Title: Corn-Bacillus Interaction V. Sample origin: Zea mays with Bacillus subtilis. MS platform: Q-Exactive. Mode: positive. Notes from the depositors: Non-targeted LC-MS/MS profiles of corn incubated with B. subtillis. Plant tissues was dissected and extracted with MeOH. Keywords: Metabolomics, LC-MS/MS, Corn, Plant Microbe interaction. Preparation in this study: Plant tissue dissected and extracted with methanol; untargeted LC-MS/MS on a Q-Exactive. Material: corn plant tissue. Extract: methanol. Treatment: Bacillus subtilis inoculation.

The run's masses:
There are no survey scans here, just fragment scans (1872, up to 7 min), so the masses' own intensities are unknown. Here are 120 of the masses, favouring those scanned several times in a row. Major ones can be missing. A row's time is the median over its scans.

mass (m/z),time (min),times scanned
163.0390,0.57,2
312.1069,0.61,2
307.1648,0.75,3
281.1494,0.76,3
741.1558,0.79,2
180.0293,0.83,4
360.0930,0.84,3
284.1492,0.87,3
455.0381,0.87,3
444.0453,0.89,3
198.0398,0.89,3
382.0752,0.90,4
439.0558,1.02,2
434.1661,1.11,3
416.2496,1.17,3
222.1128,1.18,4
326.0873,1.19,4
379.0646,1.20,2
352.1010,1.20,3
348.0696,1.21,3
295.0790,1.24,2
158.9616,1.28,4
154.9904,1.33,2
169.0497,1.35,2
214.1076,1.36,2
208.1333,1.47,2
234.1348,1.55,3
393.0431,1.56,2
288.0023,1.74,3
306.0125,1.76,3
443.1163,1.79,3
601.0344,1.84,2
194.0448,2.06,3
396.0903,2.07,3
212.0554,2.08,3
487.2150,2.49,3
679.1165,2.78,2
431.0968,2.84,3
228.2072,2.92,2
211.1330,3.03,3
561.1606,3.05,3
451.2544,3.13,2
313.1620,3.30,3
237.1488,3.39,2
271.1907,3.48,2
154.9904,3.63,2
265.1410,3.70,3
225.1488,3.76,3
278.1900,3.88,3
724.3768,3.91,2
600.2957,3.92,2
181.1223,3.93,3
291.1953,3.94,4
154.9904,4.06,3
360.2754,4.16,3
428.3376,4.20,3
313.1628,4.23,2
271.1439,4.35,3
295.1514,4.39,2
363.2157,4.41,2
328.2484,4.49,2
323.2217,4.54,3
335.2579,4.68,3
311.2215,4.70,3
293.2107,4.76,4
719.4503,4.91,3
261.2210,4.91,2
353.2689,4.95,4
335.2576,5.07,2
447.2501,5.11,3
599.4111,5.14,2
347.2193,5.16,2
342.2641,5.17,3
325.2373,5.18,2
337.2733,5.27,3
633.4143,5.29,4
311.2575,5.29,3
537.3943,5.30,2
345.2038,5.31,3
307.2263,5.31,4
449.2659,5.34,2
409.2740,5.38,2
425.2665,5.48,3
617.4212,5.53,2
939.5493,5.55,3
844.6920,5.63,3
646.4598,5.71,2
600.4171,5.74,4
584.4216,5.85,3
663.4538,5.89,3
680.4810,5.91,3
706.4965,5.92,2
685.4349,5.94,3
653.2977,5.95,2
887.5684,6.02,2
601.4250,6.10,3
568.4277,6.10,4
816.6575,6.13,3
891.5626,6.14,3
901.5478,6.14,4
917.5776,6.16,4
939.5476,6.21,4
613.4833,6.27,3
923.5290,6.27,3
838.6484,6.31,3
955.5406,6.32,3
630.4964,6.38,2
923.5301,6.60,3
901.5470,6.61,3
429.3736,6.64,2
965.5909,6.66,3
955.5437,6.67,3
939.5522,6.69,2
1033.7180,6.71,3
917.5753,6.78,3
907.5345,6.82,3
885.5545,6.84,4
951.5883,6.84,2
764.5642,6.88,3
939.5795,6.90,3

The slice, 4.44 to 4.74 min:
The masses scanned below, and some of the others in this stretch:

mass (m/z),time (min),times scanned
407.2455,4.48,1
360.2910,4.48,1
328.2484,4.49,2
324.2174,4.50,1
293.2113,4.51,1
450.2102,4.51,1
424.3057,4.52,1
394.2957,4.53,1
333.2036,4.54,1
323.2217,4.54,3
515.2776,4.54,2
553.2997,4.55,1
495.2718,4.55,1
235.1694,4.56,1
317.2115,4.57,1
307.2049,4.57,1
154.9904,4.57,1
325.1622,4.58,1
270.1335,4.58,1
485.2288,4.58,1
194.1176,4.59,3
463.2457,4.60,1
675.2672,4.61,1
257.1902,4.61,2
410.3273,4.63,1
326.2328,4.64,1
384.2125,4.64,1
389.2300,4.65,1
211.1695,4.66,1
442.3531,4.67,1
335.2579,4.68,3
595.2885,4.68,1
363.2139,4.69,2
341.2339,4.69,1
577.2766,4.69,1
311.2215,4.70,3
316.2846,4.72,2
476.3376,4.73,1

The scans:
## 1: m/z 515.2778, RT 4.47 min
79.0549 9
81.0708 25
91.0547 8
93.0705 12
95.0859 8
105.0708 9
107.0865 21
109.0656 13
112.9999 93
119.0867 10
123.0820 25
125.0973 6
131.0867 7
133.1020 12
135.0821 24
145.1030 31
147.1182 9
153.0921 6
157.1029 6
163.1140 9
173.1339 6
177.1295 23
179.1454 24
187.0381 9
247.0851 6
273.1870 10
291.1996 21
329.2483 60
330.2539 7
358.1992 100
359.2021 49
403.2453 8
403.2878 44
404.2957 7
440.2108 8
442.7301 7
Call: Fragments with one fitting formula: 133.1020 C10H13+, 109.0656 C7H9O+, 105.0708 C8H9+, 95.0859 C7H11+, 93.0705 C7H9+, 91.0547 C7H7+, 81.0708 C6H9+, 79.0549 C6H7+. Formula: undetermined. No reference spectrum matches.

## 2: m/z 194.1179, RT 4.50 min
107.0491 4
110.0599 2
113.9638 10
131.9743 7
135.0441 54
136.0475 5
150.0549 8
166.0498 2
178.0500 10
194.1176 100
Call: Ion C11H16NO2+, likely [M+H]+ of C11H15NO2; structure open.
Fragment ions:
194.1176 = C11H16NO2+ (precursor)
150.0549 = C8H8NO2+
135.0441 = C8H7O2+
107.0491 = C7H7O+

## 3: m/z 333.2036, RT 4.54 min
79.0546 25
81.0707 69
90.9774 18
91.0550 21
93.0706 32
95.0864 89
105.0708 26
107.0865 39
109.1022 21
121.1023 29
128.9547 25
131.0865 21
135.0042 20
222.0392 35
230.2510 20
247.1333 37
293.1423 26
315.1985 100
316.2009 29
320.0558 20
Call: Fragments with one fitting formula: 131.0865 C10H11+, 105.0708 C8H9+, 95.0864 C7H11+, 93.0706 C7H9+, 91.0550 C7H7+, 81.0707 C6H9+, 79.0546 C6H7+. Formula: undetermined. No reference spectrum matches.

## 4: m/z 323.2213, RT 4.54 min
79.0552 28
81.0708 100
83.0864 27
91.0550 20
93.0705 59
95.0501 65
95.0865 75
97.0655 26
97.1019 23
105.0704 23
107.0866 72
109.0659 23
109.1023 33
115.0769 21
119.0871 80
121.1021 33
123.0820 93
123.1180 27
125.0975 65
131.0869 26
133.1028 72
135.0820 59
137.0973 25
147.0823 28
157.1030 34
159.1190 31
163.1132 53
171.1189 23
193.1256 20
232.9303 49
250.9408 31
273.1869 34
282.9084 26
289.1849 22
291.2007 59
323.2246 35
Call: Composition C19H31O4+; not identified further. This scan alone may not settle the call.

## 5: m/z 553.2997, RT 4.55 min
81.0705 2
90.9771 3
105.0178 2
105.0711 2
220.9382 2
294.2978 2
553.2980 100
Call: Composition C27H46NaO10+; not identified further. Another ion of the same compound would help confirm this.

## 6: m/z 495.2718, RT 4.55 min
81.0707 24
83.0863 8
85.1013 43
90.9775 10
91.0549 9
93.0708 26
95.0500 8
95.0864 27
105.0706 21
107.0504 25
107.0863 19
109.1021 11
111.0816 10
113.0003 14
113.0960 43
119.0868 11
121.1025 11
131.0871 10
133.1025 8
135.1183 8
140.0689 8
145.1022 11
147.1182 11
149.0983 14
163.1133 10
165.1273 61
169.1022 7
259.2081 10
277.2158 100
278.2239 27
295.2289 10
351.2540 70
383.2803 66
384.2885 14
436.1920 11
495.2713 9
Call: Fragments with one fitting formula: 169.1022 C13H13+, 109.1021 C8H13+, 107.0863 C8H11+, 105.0706 C8H9+, 95.0864 C7H11+, 95.0500 C6H7O+, 91.0549 C7H7+, 85.1013 C6H13+, 83.0863 C6H11+, 81.0707 C6H9+. Formula: undetermined. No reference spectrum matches.

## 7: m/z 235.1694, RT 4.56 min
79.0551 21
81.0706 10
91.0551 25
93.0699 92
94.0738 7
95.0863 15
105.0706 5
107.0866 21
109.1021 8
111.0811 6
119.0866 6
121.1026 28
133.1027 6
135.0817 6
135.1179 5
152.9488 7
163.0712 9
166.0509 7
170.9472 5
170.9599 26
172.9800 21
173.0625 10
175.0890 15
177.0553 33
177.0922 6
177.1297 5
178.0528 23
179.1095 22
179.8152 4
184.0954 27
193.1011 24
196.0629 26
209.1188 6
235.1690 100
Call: Composition C15H23O2+; not identified further. This scan alone may not settle the call.

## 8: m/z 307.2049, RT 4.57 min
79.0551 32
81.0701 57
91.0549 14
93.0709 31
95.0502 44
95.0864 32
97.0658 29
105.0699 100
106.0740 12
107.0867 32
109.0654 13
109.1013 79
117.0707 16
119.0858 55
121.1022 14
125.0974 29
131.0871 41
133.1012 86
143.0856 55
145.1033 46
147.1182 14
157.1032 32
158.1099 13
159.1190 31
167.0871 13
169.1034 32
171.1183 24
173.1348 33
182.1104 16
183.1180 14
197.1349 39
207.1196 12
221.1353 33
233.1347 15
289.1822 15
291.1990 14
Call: Tentative composition C22H27O+. This scan alone may not settle the call.
Fragment ions:
158.1099 = C12H14+•
143.0856 = C11H11+
133.1012 = C10H13+
119.0858 = C9H11+
117.0707 = C9H9+
109.1013 = C8H13+
109.0654 = C7H9O+
105.0699 = C8H9+
97.0658 = C6H9O+
95.0864 = C7H11+
95.0502 = C6H7O+
93.0709 = C7H9+
91.0549 = C7H7+
81.0701 = C6H9+
79.0551 = C6H7+

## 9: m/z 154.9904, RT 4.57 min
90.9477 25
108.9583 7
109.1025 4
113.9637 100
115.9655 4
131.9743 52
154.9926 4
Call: Reads as inorganic or metal-containing ion.

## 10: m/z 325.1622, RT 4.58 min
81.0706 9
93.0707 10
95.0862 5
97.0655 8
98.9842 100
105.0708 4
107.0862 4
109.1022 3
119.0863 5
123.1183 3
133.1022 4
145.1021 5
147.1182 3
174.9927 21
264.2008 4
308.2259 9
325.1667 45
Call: Ion C15H26NaO6+, likely [M+Na]+ of C15H26O6; structure open. Another ion of the same compound would help confirm this.
Fragment ions:
145.1021 = C11H13+
119.0863 = C9H11+
107.0862 = C8H11+
105.0708 = C8H9+
97.0655 = C6H9O+
95.0862 = C7H11+
93.0707 = C7H9+
81.0706 = C6H9+

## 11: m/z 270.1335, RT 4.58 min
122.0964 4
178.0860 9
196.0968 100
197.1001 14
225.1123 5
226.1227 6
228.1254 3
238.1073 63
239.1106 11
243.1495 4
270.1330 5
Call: Tentative composition C13H20NO5+.
Fragment ions:
270.1330 = C13H20NO5+ (precursor)
238.1073 = C12H16NO4+
225.1123 = C12H17O4+
196.0968 = C10H14NO3+
178.0860 = C10H12NO2+
122.0964 = C8H12N+

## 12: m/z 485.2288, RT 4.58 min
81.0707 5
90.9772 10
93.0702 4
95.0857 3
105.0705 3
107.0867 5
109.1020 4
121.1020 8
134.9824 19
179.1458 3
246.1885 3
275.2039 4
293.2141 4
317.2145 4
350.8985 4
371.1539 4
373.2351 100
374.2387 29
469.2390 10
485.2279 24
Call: Fragments with one fitting formula: 121.1020 C9H13+, 81.0707 C6H9+. Formula: undetermined. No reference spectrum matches.

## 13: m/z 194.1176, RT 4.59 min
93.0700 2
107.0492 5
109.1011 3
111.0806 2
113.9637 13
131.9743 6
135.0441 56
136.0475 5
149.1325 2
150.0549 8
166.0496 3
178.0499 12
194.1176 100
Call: Ion C11H16NO2+, likely [M+H]+ of C11H15NO2; structure open.
Fragment ions:
194.1176 = C11H16NO2+ (precursor)
150.0549 = C8H8NO2+
135.0441 = C8H7O2+
109.1011 = C8H13+
107.0492 = C7H7O+

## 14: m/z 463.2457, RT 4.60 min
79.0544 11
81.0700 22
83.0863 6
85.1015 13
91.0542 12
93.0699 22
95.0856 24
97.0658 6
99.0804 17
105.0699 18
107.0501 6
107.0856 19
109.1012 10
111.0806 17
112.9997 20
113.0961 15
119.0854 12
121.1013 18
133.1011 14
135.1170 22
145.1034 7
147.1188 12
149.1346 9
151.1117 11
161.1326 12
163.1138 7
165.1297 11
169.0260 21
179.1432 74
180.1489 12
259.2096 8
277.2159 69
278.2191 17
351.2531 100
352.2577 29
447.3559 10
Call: Candidate ion formulas, none certain: C22H40O8P+, score 0.65. Top candidate: [M+H]+ of C22H39O8P. Under C22H40O8P+: assigned product ions: 351.2531 C21H35O4+, 277.2159 C18H29O2+, 179.1432 C12H19O+, 169.0260 C4H10O5P+, 161.1326 C12H17+, 151.1117 C10H15O+, 135.1170 C10H15+, 133.1011 C10H13+, 121.1013 C9H13+, 119.0854 C9H11+, 113.0961 C7H13O+, 112.9997 CH6O4P+, 111.0806 C7H11O+, 109.1012 C8H13+, 107.0856 C8H11+, 107.0501 C7H7O+, 105.0699 C8H9+, 99.0804 C6H11O+, 97.0658 C6H9O+, 95.0856 C7H11+, 93.0699 C7H9+, 91.0542 C7H7+, 85.1015 C6H13+, 83.0863 C6H11+, 81.0700 C6H9+, 79.0544 C6H7+. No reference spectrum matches.

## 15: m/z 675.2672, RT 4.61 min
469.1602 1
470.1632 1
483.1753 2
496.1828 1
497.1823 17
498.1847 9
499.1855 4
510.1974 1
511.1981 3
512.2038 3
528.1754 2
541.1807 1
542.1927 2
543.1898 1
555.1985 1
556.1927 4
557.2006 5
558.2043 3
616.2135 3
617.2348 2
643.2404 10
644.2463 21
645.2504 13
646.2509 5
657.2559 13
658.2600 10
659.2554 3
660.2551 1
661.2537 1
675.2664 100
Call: Neutral losses: H2O to 657.2559, CH4O to 643.2404. Formula: undetermined. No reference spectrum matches.

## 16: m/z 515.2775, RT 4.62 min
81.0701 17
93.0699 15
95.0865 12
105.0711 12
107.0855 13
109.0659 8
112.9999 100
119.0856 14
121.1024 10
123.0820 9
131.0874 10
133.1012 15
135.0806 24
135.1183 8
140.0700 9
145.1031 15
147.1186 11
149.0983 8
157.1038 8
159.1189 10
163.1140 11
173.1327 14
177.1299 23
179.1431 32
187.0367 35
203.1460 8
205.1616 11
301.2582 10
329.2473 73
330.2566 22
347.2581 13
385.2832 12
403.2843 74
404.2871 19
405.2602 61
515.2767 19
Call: Fragments with one fitting formula: 173.1327 C13H17+, 135.0806 C9H11O+, 133.1012 C10H13+, 119.0856 C9H11+, 107.0855 C8H11+, 93.0699 C7H9+, 81.0701 C6H9+. Formula: undetermined. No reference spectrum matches.

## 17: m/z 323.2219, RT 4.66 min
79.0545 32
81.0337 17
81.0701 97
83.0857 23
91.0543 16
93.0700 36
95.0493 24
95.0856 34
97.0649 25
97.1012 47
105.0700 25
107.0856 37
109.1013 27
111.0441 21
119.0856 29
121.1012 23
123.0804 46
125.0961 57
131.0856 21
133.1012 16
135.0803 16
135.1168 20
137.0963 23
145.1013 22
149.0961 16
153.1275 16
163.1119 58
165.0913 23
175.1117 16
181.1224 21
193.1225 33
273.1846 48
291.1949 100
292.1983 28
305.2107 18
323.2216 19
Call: Tentatively the lipid FA 18:4;O2 methyl ester (C19H30O4, [M+H]+).
Fragment ions:
323.2216 = C19H31O4+ (precursor)
305.2107 = C19H29O3+
291.1949 = C18H27O3+
273.1846 = C18H25O2+
193.1225 = C12H17O2+
181.1224 = C11H17O2+
175.1117 = C12H15O+
165.0913 = C10H13O2+
163.1119 = C11H15O+
153.1275 = C10H17O+
149.0961 = C10H13O+
145.1013 = C11H13+
137.0963 = C9H13O+
135.1168 = C10H15+
135.0803 = C9H11O+
133.1012 = C10H13+
131.0856 = C10H11+
125.0961 = C8H13O+
123.0804 = C8H11O+
121.1012 = C9H13+
119.0856 = C9H11+
111.0441 = C6H7O2+
109.1013 = C8H13+
107.0856 = C8H11+
105.0700 = C8H9+
97.1012 = C7H13+
97.0649 = C6H9O+
95.0856 = C7H11+
95.0493 = C6H7O+
93.0700 = C7H9+
91.0543 = C7H7+
83.0857 = C6H11+
81.0701 = C6H9+
81.0337 = C5H5O+
79.0545 = C6H7+

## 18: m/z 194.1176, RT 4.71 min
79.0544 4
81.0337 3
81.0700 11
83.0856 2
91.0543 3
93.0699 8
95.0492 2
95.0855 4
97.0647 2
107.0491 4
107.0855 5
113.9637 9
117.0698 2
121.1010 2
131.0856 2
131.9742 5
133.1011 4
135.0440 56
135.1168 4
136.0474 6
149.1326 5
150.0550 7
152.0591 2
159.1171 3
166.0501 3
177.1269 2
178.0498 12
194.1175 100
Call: Tentative composition C11H16NO2+.
Fragment ions:
194.1175 = C11H16NO2+ (precursor)
150.0550 = C8H8NO2+
135.1168 = C10H15+
135.0440 = C8H7O2+
133.1011 = C10H13+
121.1010 = C9H13+
117.0698 = C9H9+
107.0855 = C8H11+
107.0491 = C7H7O+
95.0855 = C7H11+
95.0492 = C6H7O+
93.0699 = C7H9+
91.0543 = C7H7+
81.0700 = C6H9+
81.0337 = C5H5O+
79.0544 = C6H7+

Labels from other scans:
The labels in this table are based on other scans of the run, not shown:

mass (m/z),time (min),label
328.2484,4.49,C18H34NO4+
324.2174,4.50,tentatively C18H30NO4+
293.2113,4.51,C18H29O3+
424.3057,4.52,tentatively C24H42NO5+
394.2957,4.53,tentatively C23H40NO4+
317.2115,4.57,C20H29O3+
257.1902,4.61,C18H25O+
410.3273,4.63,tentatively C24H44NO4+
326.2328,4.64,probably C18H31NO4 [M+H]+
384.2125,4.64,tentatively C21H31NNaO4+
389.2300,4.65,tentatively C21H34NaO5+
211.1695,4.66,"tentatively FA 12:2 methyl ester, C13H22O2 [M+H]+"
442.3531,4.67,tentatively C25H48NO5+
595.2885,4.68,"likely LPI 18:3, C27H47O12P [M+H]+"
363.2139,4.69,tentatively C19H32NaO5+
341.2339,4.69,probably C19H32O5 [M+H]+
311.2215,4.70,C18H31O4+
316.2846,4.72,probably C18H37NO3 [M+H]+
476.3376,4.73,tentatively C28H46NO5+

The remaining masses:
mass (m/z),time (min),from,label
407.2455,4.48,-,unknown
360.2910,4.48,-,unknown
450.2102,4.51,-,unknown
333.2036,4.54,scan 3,unknown
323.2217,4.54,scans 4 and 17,"tentatively FA 18:4;O2 methyl ester, C19H30O4 [M+H]+"
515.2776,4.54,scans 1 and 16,unknown
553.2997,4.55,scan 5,probably C27H46NaO10+
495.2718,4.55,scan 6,unknown
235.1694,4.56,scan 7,probably C15H23O2+
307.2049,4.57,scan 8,tentatively C22H27O+
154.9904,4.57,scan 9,probably an inorganic or metal-containing ion
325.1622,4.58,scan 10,probably C15H26O6 [M+Na]+
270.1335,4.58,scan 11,tentatively C13H20NO5+
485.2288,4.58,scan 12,unknown
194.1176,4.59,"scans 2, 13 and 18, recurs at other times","probably C11H15NO2 [M+H]+ (perhaps background, or a peak's tail)"
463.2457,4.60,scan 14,unknown
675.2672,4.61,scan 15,unknown
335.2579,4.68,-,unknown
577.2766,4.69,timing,probably [M+H-H2O]+ of the molecule that gives 595.2885 (likely LPI 18:3)

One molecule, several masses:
- At 4.68 min, 2 masses probably come from one molecule, likely LPI 18:3 (C27H47O12P): 595.2885 [M+H]+ and 577.2766 [M+H-H2O]+.